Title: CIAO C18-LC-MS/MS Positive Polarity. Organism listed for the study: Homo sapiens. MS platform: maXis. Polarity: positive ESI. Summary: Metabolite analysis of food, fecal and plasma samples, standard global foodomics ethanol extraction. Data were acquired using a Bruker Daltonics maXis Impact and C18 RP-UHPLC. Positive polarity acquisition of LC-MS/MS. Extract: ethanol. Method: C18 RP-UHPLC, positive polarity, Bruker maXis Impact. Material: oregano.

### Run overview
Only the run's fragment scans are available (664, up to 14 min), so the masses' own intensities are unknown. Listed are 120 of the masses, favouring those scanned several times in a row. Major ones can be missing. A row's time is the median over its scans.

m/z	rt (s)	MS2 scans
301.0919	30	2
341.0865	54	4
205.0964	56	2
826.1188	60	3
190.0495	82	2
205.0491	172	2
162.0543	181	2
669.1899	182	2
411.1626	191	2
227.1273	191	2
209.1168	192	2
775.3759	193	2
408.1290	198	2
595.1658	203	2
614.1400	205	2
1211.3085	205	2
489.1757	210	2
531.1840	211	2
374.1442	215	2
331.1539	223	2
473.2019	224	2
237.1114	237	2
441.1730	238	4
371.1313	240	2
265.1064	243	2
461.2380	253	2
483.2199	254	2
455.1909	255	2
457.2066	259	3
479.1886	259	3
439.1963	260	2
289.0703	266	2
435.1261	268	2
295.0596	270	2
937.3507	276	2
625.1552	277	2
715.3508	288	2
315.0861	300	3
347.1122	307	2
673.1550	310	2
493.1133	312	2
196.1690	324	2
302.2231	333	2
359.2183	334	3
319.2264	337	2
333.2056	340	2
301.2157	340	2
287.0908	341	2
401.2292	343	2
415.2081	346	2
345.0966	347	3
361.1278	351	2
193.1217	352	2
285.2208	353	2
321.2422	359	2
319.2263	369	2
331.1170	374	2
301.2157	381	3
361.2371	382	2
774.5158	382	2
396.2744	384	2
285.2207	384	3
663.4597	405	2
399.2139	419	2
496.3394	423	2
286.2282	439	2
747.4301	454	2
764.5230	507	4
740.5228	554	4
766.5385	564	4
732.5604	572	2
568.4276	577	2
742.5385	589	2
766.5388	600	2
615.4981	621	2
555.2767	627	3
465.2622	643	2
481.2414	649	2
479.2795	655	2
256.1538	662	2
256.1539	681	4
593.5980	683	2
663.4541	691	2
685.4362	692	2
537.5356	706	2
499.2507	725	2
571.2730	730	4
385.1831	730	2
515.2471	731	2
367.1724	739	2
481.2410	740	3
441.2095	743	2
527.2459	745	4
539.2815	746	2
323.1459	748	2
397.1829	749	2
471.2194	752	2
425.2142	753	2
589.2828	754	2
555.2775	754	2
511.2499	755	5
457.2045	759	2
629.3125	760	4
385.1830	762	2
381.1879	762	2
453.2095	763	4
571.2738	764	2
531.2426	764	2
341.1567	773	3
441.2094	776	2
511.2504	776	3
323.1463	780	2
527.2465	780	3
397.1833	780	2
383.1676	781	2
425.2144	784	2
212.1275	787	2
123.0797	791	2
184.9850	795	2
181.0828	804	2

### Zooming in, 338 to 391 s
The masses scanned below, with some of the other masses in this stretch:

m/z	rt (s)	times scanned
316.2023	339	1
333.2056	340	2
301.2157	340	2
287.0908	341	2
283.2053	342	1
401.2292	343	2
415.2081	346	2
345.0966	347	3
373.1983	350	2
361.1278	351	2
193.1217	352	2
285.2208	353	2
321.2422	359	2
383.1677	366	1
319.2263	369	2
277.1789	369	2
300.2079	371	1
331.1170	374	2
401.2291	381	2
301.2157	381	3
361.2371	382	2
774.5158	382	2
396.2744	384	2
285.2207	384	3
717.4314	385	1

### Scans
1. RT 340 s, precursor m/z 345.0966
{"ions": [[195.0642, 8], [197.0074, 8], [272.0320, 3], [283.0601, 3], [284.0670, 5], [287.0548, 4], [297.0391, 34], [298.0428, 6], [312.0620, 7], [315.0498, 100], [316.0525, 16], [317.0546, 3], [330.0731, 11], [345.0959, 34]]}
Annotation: Tentatively Tenaxin I, COc1c(OC)c(O)c2c(=O)cc(-c3ccccc3O)oc2c1OC or a related isomer (C18H16O7, [M+H]+). (p = 0.50). Likely class: Flavonoids.
Peak formulas, by exact mass:
345.0959 = C18H17O7+ (precursor)
330.0731 = C17H14O7+•
315.0498 = C16H11O7+ loss of C2H6
297.0391 = C16H9O6+
197.0074 = C8H5O6+
195.0642 = C10H11O4+

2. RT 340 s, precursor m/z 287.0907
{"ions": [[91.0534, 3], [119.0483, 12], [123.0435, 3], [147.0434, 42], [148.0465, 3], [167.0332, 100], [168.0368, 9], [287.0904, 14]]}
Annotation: [M+H]+, C16H14O5, COc1cc(O)c2c(c1)OC(c1ccc(O)cc1)CC2=O, Sakuranetin [level 2] Regioisomers cannot be ruled out by MS2.
Peak formulas, by exact mass:
287.0904 = C16H15O5+ (precursor)
167.0332 = C8H7O4+
147.0434 = C9H7O2+
119.0483 = C8H7O+
91.0534 = C7H7+ benzyl/tropylium

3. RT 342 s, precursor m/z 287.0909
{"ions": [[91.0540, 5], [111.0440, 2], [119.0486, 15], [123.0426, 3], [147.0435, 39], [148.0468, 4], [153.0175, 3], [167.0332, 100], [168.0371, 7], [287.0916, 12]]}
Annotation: Level 2: Sakuranetin | C16H14O5 | [M+H]+ | c1cc(C2CC(=O)c3c(O)cc(OC)cc3O2)ccc1O.
Peak formulas, by exact mass:
287.0916 = C16H15O5+ (precursor)
167.0332 = C8H7O4+
147.0435 = C9H7O2+
119.0486 = C8H7O+
111.0440 = C6H7O2+
91.0540 = C7H7+ benzyl/tropylium

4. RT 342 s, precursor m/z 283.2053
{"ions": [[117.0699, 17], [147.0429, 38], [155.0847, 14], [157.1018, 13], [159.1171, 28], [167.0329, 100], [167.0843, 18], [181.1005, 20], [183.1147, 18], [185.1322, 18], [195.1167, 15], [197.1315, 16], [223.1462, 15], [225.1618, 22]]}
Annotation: Best ion formula, uncertain: C20H27O+. (p = 0.50).
Peak formulas, by exact mass:
225.1618 = C17H21+ loss of C3H6O
223.1462 = C17H19+ loss of C3H8O
197.1315 = C15H17+ loss of C5H10O
195.1167 = C15H15+ loss of C5H12O
185.1322 = C14H17+ loss of C6H10O
181.1005 = C14H13+
167.0843 = C13H11+
159.1171 = C12H15+
155.0847 = C12H11+
117.0699 = C9H9+

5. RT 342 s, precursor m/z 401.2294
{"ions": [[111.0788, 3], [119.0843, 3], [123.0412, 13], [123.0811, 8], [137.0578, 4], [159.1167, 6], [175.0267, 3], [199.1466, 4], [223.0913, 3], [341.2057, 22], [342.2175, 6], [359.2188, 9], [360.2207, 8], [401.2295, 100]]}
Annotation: Ion formula C22H34NaO5+; adduct and structure open. (p = 0.91).
Peak formulas, by exact mass:
401.2295 = C22H34NaO5+ (precursor)
359.2188 = C20H32NaO4+ loss of C2H2O
342.2175 = C22H30O3+•
341.2057 = C20H30NaO3+ loss of C2H4O2
199.1466 = C15H19+
159.1167 = C12H15+
119.0843 = C9H11+

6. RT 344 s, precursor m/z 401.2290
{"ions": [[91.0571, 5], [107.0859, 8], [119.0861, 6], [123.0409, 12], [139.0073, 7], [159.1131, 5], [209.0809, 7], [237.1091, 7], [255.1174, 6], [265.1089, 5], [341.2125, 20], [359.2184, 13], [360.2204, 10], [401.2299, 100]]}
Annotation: Best ion formula, uncertain: C22H34NaO5+.

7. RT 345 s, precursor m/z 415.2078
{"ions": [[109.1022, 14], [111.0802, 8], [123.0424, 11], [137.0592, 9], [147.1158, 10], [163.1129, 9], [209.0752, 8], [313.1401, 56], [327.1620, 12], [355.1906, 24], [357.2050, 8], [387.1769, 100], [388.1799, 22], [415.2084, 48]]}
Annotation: Best ion formula, uncertain: C22H32NaO6+. (p = 0.64).
Peak formulas, by exact mass:
415.2084 = C22H32NaO6+ (precursor)
387.1769 = C20H28NaO6+ loss of C2H4
357.2050 = C22H29O4+
355.1906 = C22H27O4+
147.1158 = C11H15+
111.0802 = C7H11O+

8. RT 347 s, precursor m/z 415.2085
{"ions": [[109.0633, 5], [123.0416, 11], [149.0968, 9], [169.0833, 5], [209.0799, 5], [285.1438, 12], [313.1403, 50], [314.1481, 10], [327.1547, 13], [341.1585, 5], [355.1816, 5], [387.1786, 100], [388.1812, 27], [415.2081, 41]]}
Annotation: Best ion formula, uncertain: C22H32NaO6+. (p = 0.54).
Peak formulas, by exact mass:
415.2081 = C22H32NaO6+ (precursor)
387.1786 = C20H28NaO6+ loss of C2H4
327.1547 = C18H24NaO4+ loss of C4H8O2
285.1438 = C16H22NaO3+
209.0799 = C11H13O4+
169.0833 = C7H14NaO3+

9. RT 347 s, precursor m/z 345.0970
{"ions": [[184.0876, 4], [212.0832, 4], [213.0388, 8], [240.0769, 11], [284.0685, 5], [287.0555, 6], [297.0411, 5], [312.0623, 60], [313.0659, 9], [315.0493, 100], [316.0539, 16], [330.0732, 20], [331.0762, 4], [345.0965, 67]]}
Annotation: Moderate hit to Nevadensin, COc1ccc(-c2cc(=O)c3c(O)c(OC)c(O)c(OC)c3o2)cc1; C18H16O7 as [M+H]+. The formula is firmer than the structure.
Peak formulas, by exact mass:
345.0965 = C18H17O7+ (precursor)
330.0732 = C17H14O7+•
315.0493 = C16H11O7+ loss of C2H6
312.0623 = C17H12O6+•
287.0555 = C15H11O6+ loss of C3H6O
213.0388 = C9H9O6+

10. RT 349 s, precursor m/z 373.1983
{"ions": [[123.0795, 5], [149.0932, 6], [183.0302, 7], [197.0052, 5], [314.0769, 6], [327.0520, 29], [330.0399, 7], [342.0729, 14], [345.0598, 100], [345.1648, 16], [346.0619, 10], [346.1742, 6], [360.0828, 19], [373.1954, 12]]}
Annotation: Best ion formula, uncertain: C22H29O5+. This spectrum alone may not be enough to confirm it. Some main peaks are unassigned, so the spectrum may be mixed.

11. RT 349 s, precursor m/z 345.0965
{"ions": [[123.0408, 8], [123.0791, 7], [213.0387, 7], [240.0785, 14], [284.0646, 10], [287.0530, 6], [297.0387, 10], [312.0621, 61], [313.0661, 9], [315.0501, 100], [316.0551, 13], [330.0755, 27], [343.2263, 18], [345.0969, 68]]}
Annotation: [M+H]+ of C18H16O7, probably Nevadensin, COc1ccc(-c2cc(=O)c3c(O)c(OC)c(O)c(OC)c3o2)cc1. (p = 0.75).
Possible structures for C18H16O7 [M+H]+ (probability):
Nevadensin, COc1ccc(-c2cc(=O)c3c(O)c(OC)c(O)c(OC)c3o2)cc1 (0.75)
none of these (0.25)
Peak formulas, by exact mass:
345.0969 = C18H17O7+ (precursor)
315.0501 = C16H11O7+ loss of C2H6
312.0621 = C17H12O6+•
297.0387 = C16H9O6+
287.0530 = C15H11O6+ loss of C3H6O
240.0785 = C15H12O3+•
213.0387 = C9H9O6+
123.0791 = C8H11O+

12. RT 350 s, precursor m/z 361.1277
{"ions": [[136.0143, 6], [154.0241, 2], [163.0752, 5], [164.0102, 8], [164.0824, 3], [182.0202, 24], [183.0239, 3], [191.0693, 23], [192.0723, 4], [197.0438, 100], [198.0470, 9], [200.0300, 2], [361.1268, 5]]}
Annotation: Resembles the [M+H]+ spectrum of a known compound (COc1ccc(C=CC(=O)c2ccc(OC)cc2OC)c(OC)c1, m/z 329.1384); the precursor differs by +O2. That gives C19H20O7 ([M+H]+). Treat the relationship as a lead only.
Peak formulas, by exact mass:
361.1268 = C19H21O7+ (precursor)
197.0438 = C9H9O5+
191.0693 = C11H11O3+
182.0202 = C8H6O5+•
163.0752 = C10H11O2+

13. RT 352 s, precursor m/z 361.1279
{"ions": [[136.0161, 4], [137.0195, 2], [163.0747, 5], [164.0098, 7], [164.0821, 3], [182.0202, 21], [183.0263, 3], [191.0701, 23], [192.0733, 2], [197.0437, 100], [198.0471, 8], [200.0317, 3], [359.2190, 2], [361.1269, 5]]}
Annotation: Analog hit: a known compound | COc1ccc(C=CC(=O)c2ccc(OC)cc2OC)c(OC)c1 | [M+H]+ | delta +31.9898 | +O2. Formula C19H20O7, [M+H]+. The link is tentative.
Peak formulas, by exact mass:
361.1269 = C19H21O7+ (precursor)
197.0437 = C9H9O5+
191.0701 = C11H11O3+
182.0202 = C8H6O5+•
163.0747 = C10H11O2+

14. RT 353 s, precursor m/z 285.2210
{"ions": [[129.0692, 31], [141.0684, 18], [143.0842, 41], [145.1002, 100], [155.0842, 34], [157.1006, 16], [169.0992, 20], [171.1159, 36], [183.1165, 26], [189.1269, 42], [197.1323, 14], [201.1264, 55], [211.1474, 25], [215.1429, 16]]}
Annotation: Ion formula C20H29O+; adduct and structure open. (p = 1.00).
Peak formulas, by exact mass:
215.1429 = C15H19O+ loss of C5H10
211.1474 = C16H19+ loss of C4H10O
201.1264 = C14H17O+ loss of C6H12
197.1323 = C15H17+ loss of C5H12O
189.1269 = C13H17O+ loss of C7H12
183.1165 = C14H15+
171.1159 = C13H15+
157.1006 = C12H13+
155.0842 = C12H11+
145.1002 = C11H13+
143.0842 = C11H11+
141.0684 = C11H9+
129.0692 = C10H9+

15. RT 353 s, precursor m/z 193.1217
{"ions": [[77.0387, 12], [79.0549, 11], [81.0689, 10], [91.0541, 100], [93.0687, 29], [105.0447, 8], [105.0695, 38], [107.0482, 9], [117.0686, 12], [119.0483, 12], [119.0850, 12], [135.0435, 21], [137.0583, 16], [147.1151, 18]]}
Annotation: Tentatively Senkyunolide A, CCCCC1OC(=O)C2=C1CCC=C2 (C12H16O2, [M+H]+). (p = 0.56).
Possible structures for C12H16O2 [M+H]+ (probability):
Senkyunolide A, CCCCC1OC(=O)C2=C1CCC=C2 (0.56)
3-butan-2-yl-4,5-dihydro-3H-2-benzofuran-1-one, CCC(C)C1OC(=O)C2=C1CCC=C2 (0.05)
none of these (0.39)
Peak formulas, by exact mass:
135.0435 = C8H7O2+ loss of C4H10
119.0850 = C9H11+ loss of C3H6O2
119.0483 = C8H7O+ loss of C4H10O
117.0686 = C9H9+ loss of C3H8O2
107.0482 = C7H7O+ loss of C5H10O
105.0695 = C8H9+ loss of C4H8O2
93.0687 = C7H9+
91.0541 = C7H7+
81.0689 = C6H9+
77.0387 = C6H5+

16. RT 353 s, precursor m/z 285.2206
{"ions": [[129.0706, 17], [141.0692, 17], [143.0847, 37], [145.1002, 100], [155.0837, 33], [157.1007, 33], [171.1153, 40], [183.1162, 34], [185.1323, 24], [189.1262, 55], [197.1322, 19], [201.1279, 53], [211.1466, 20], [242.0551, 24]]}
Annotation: Ion formula C20H29O+; adduct and structure open. (p = 1.00).
Peak formulas, by exact mass:
211.1466 = C16H19+ loss of C4H10O
197.1322 = C15H17+ loss of C5H12O
189.1262 = C13H17O+ loss of C7H12
185.1323 = C14H17+
183.1162 = C14H15+
171.1153 = C13H15+
157.1007 = C12H13+
145.1002 = C11H13+
143.0847 = C11H11+
141.0692 = C11H9+

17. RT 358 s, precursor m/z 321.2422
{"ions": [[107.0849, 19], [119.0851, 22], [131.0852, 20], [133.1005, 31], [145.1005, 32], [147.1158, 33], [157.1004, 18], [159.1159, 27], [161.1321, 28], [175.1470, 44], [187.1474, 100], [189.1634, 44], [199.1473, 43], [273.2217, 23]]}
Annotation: Ion formula C20H33O3+; adduct and structure open. (p = 1.00).
Peak formulas, by exact mass:
273.2217 = C19H29O+ loss of CH4O2
189.1634 = C14H21+
187.1474 = C14H19+
175.1470 = C13H19+
161.1321 = C12H17+
159.1159 = C12H15+
157.1004 = C12H13+
147.1158 = C11H15+
145.1005 = C11H13+
133.1005 = C10H13+
131.0852 = C10H11+
119.0851 = C9H11+
107.0849 = C8H11+

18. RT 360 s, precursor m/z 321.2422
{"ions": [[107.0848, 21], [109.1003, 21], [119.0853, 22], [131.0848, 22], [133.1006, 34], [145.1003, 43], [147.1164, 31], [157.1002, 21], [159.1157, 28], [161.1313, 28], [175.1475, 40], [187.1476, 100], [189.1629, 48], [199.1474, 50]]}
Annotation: Ion formula C20H33O3+; adduct and structure open. (p = 1.00).
Peak formulas, by exact mass:
189.1629 = C14H21+
187.1476 = C14H19+
175.1475 = C13H19+
161.1313 = C12H17+
159.1157 = C12H15+
157.1002 = C12H13+
147.1164 = C11H15+
145.1003 = C11H13+
133.1006 = C10H13+
131.0848 = C10H11+
119.0853 = C9H11+
109.1003 = C8H13+
107.0848 = C8H11+

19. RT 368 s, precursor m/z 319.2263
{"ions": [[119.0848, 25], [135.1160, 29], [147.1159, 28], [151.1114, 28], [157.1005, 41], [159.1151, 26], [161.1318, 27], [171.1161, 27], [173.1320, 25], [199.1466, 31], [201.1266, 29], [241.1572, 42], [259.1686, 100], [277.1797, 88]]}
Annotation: Ion formula C20H31O3+; adduct and structure open. (p = 1.00).
Peak formulas, by exact mass:
277.1797 = C17H25O3+ loss of C3H6
259.1686 = C17H23O2+ loss of C3H8O
241.1572 = C17H21O+
201.1266 = C14H17O+
199.1466 = C15H19+
173.1320 = C13H17+
171.1161 = C13H15+
161.1318 = C12H17+
157.1005 = C12H13+
151.1114 = C10H15O+
147.1159 = C11H15+
135.1160 = C10H15+
119.0848 = C9H11+

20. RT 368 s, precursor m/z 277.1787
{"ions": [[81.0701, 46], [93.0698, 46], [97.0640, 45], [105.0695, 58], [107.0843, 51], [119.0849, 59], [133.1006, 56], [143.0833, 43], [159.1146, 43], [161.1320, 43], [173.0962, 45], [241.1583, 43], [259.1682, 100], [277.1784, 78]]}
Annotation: Ion formula C17H25O3+; adduct and structure open. (p = 0.99).
Peak formulas, by exact mass:
277.1784 = C17H25O3+ (precursor)
259.1682 = C17H23O2+ loss of H2O
241.1583 = C17H21O+ loss of 2 H2O
173.0962 = C12H13O+
161.1320 = C12H17+
133.1006 = C10H13+
119.0849 = C9H11+
107.0843 = C8H11+
105.0695 = C8H9+
97.0640 = C6H9O+
93.0698 = C7H9+
81.0701 = C6H9+

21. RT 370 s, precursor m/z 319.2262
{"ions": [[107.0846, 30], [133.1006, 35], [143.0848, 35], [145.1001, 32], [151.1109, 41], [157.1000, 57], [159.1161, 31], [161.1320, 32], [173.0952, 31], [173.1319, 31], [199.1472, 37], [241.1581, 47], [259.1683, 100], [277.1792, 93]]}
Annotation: Ion formula C20H31O3+; adduct and structure open. (p = 1.00).
Peak formulas, by exact mass:
277.1792 = C17H25O3+ loss of C3H6
259.1683 = C17H23O2+ loss of C3H8O
241.1581 = C17H21O+
199.1472 = C15H19+
173.1319 = C13H17+
173.0952 = C12H13O+
161.1320 = C12H17+
159.1161 = C12H15+
157.1000 = C12H13+
151.1109 = C10H15O+
145.1001 = C11H13+
143.0848 = C11H11+
133.1006 = C10H13+
107.0846 = C8H11+

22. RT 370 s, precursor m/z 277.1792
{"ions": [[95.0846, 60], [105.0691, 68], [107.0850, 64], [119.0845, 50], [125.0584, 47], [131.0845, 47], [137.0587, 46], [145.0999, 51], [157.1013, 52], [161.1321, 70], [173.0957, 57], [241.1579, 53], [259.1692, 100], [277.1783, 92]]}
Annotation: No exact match. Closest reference: 4-hydroxy-6-[2-(2-methyl-1,2,4a,5,6,7,8,8a-octahydronaphthalen-1-yl)ethyl]oxan-2-one, CC1C=CC2CCCCC2C1CCC1CC(O)CC(=O)O1 ([M+H]+ 293.2111), shifted by -16.0313 (-CH4). So [M+H]+ of C17H24O3. The link is tentative.
Peak formulas, by exact mass:
277.1783 = C17H25O3+ (precursor)
259.1692 = C17H23O2+ loss of H2O
241.1579 = C17H21O+ loss of 2 H2O
161.1321 = C12H17+
157.1013 = C12H13+
145.0999 = C11H13+
131.0845 = C10H11+
119.0845 = C9H11+
107.0850 = C8H11+
105.0691 = C8H9+
95.0846 = C7H11+

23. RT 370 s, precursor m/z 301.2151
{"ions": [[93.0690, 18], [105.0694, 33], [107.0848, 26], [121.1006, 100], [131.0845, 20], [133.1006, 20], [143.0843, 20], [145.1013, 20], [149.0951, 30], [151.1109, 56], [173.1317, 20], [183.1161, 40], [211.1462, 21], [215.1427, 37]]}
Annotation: Ion formula C20H29O2+; adduct and structure open. (p = 1.00).
Peak formulas, by exact mass:
215.1427 = C15H19O+ loss of C5H10O
211.1462 = C16H19+ loss of C4H10O2
183.1161 = C14H15+
173.1317 = C13H17+
151.1109 = C10H15O+
149.0951 = C10H13O+
145.1013 = C11H13+
143.0843 = C11H11+
133.1006 = C10H13+
131.0845 = C10H11+
121.1006 = C9H13+
107.0848 = C8H11+
105.0694 = C8H9+
93.0690 = C7H9+

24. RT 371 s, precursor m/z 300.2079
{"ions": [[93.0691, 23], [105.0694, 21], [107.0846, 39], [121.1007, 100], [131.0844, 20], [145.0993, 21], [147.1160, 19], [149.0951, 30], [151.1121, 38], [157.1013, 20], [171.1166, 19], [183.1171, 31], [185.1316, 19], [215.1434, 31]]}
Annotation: Fragments with one fitting formula: 171.1166 C13H15+, 157.1013 C12H13+, 151.1121 C10H15O+, 147.1160 C11H15+, 131.0844 C10H11+, 121.1007 C9H13+, 107.0846 C8H11+, 105.0694 C8H9+, 93.0691 C7H9+. Tentative formulas, best first: C16H31NO2P+ 0.35. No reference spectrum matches.

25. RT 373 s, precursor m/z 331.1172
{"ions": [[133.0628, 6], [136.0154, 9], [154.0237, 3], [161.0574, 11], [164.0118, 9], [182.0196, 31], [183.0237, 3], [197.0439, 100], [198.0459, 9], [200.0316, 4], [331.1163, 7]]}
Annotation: Ion C18H19O6+, likely [M+H]+ of C18H18O6; structure open. (p = 1.00).
Possible structures for C18H18O6 [M+H]+ (probability):
hamiltone a, COc1ccc(C2CC(=O)c3c(cc(OC)c(O)c3OC)O2)cc1 (0.23)
3',6'-dihydroxy-2',4,4'-trimethoxy-chalcone, COc1ccc(C=CC(=O)c2c(O)cc(OC)c(O)c2OC)cc1 (0.03)
COc1ccc(C2CC(=O)c3c(cc(OC)c(OC)c3O)O2)cc1 (0.03)
none of these (0.71)
Peak formulas, by exact mass:
331.1163 = C18H19O6+ (precursor)
197.0439 = C9H9O5+
182.0196 = C8H6O5+•

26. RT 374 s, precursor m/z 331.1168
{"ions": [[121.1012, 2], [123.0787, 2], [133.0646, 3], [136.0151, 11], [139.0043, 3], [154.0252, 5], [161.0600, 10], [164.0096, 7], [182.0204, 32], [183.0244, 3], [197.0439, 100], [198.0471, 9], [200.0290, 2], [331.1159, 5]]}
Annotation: Ion C18H19O6+, likely [M+H]+ of C18H18O6; structure open. (p = 0.98).
Possible structures for C18H18O6 [M+H]+ (probability):
hamiltone a, COc1ccc(C2CC(=O)c3c(cc(OC)c(O)c3OC)O2)cc1 (0.23)
3',6'-dihydroxy-2',4,4'-trimethoxy-chalcone, COc1ccc(C=CC(=O)c2c(O)cc(OC)c(O)c2OC)cc1 (0.03)
COc1ccc(C2CC(=O)c3c(cc(OC)c(OC)c3O)O2)cc1 (0.03)
none of these (0.71)
Peak formulas, by exact mass:
331.1159 = C18H19O6+ (precursor)
197.0439 = C9H9O5+
182.0204 = C8H6O5+•
161.0600 = C10H9O2+
136.0151 = C7H4O3+•

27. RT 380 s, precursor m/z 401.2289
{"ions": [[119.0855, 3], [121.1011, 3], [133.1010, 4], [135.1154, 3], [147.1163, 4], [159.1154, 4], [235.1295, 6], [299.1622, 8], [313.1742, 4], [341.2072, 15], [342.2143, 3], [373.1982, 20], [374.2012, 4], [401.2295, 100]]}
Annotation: Ion C22H34NaO5+, likely [M+Na]+ of C22H34O5; structure open. (p = 0.88).
Peak formulas, by exact mass:
401.2295 = C22H34NaO5+ (precursor)
373.1982 = C20H30NaO5+ loss of C2H4
342.2143 = C20H31NaO3+•
341.2072 = C20H30NaO3+ loss of C2H4O2
313.1742 = C18H26NaO3+ loss of C4H8O2
235.1295 = C12H20NaO3+
159.1154 = C12H15+
147.1163 = C11H15+
135.1154 = C10H15+
133.1010 = C10H13+
121.1011 = C9H13+
119.0855 = C9H11+

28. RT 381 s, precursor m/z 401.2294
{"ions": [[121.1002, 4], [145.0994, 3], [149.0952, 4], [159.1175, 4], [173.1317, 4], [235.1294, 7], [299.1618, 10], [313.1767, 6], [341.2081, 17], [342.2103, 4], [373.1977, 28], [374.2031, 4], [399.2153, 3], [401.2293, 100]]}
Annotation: Ion C22H34NaO5+, likely [M+Na]+ of C22H34O5; structure open. (p = 0.88).
Peak formulas, by exact mass:
401.2293 = C22H34NaO5+ (precursor)
373.1977 = C20H30NaO5+ loss of C2H4
341.2081 = C20H30NaO3+ loss of C2H4O2
235.1294 = C12H20NaO3+
173.1317 = C13H17+
149.0952 = C10H13O+
121.1002 = C9H13+

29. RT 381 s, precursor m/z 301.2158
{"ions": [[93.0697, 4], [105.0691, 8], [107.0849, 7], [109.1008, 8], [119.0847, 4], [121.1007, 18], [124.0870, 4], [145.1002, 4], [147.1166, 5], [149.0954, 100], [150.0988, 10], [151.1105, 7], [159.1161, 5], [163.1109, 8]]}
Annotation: Ion C20H29O2+, likely [M+H]+ of C20H28O2; structure open. (p = 0.92).
Possible structures for C20H28O2 [M+H]+ (probability):
Triptonoterpene, CC(C)c1ccc2c(c1O)CCC1C(C)(C)C(=O)CCC21C (0.06)
CC(C)c1ccc2c(c1)CCC1C(C)(CCC(=O)C1(C)C)O2 (in silico) (0.06)
none of these (0.88)
Peak formulas, by exact mass:
163.1109 = C11H15O+
159.1161 = C12H15+
151.1105 = C10H15O+
149.0954 = C10H13O+
147.1166 = C11H15+
145.1002 = C11H13+
121.1007 = C9H13+
119.0847 = C9H11+
109.1008 = C8H13+
107.0849 = C8H11+
105.0691 = C8H9+
93.0697 = C7H9+

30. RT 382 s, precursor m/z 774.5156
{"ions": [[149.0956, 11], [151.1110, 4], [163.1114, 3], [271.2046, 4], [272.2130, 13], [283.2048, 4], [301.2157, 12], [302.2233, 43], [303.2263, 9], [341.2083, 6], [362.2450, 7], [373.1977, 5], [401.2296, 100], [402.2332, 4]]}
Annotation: Appears at about the same time as scan 27, and together they fit one molecule, C22H34O5, as [M+Na]+ there and [2M+NH4]+ here. The ion is then C44H72NO10+.
Peak formulas, by exact mass:
401.2296 = C24H33O5+
373.1977 = C22H29O5+
362.2450 = C25H32NO+
341.2083 = C22H29O3+
302.2233 = C20H30O2+•
301.2157 = C20H29O2+
272.2130 = C19H28O+•
149.0956 = C10H13O+

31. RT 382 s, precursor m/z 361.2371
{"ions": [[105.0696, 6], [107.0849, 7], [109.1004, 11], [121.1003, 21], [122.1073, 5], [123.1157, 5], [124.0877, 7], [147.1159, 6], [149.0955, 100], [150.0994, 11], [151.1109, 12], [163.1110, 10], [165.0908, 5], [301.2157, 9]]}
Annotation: Ion C22H33O4+, likely [M+H]+ of C22H32O4; structure open. (p = 0.89).
Peak formulas, by exact mass:
301.2157 = C20H29O2+ loss of C2H4O2
165.0908 = C10H13O2+
163.1110 = C11H15O+
151.1109 = C10H15O+
149.0955 = C10H13O+
147.1159 = C11H15+
123.1157 = C9H15+
121.1003 = C9H13+
109.1004 = C8H13+
107.0849 = C8H11+
105.0696 = C8H9+

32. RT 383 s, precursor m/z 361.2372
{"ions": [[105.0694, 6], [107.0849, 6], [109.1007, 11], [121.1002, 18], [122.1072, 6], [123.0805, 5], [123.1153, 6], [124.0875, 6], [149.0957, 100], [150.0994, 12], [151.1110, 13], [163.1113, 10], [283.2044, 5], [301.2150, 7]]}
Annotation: Ion C22H33O4+, likely [M+H]+ of C22H32O4; structure open. (p = 0.89).
Peak formulas, by exact mass:
301.2150 = C20H29O2+ loss of C2H4O2
283.2044 = C20H27O+ loss of C2H6O3
163.1113 = C11H15O+
151.1110 = C10H15O+
149.0957 = C10H13O+
123.1153 = C9H15+
123.0805 = C8H11O+
121.1002 = C9H13+
109.1007 = C8H13+
107.0849 = C8H11+
105.0694 = C8H9+

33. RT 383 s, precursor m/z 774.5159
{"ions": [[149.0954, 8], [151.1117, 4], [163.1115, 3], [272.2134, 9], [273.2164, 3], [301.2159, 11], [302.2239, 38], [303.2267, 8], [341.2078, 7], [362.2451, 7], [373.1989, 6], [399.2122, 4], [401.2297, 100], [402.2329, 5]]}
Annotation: Comes out with scan 27, and together they fit one molecule, C22H34O5, as [M+Na]+ there and [2M+NH4]+ here. The ion is then C44H72NO10+.
Peak formulas, by exact mass:
401.2297 = C24H33O5+
373.1989 = C22H29O5+
362.2451 = C25H32NO+
341.2078 = C22H29O3+
302.2239 = C20H30O2+•
301.2159 = C20H29O2+
149.0954 = C10H13O+

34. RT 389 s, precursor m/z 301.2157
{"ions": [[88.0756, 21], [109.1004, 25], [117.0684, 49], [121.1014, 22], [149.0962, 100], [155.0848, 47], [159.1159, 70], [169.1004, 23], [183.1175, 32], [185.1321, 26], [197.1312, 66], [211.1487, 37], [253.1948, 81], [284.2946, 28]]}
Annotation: Ion formula C20H29O2+; adduct and structure open. (p = 1.00).
Peak formulas, by exact mass:
253.1948 = C19H25+ loss of CH4O2
197.1312 = C15H17+
185.1321 = C14H17+
169.1004 = C13H13+
159.1159 = C12H15+
155.0848 = C12H11+
149.0962 = C10H13O+
121.1014 = C9H13+
117.0684 = C9H9+
109.1004 = C8H13+

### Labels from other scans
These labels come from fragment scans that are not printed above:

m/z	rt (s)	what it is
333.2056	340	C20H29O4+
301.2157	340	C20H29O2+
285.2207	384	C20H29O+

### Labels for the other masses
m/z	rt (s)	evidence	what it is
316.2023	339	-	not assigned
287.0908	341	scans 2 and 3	putatively Sakuranetin, C16H14O5 [M+H]+
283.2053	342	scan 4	tentatively C20H27O+
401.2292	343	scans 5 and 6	C22H34NaO5+
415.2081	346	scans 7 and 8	tentatively C22H32NaO6+
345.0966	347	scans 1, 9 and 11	likely Nevadensin, C18H16O7 [M+H]+
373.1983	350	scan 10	tentatively C22H29O5+ (the spectrum may be mixed)
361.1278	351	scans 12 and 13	probably C19H20O7 [M+H]+
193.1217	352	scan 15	tentatively Senkyunolide A, C12H16O2 [M+H]+
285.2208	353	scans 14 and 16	C20H29O+
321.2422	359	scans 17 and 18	C20H33O3+
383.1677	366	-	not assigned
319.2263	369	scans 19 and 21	C20H31O3+
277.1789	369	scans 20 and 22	probably C17H24O3 [M+H]+
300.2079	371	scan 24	not assigned
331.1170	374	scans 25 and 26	probably C18H18O6 [M+H]+
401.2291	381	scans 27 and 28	probably C22H34O5 [M+Na]+
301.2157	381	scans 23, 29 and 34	probably C20H28O2 [M+H]+
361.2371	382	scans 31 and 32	probably C22H32O4 [M+H]+
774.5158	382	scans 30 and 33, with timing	probably [2M+NH4]+ of the molecule that gives 401.2291 (C22H34O5)
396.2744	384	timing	probably [M+NH4]+ of the molecule that gives 401.2291 (C22H34O5)
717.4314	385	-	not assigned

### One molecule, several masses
- At 381 s, 3 masses probably come from one molecule, C22H34O5: 401.2291 [M+Na]+, 396.2744 [M+NH4]+ and 774.5158 [2M+NH4]+.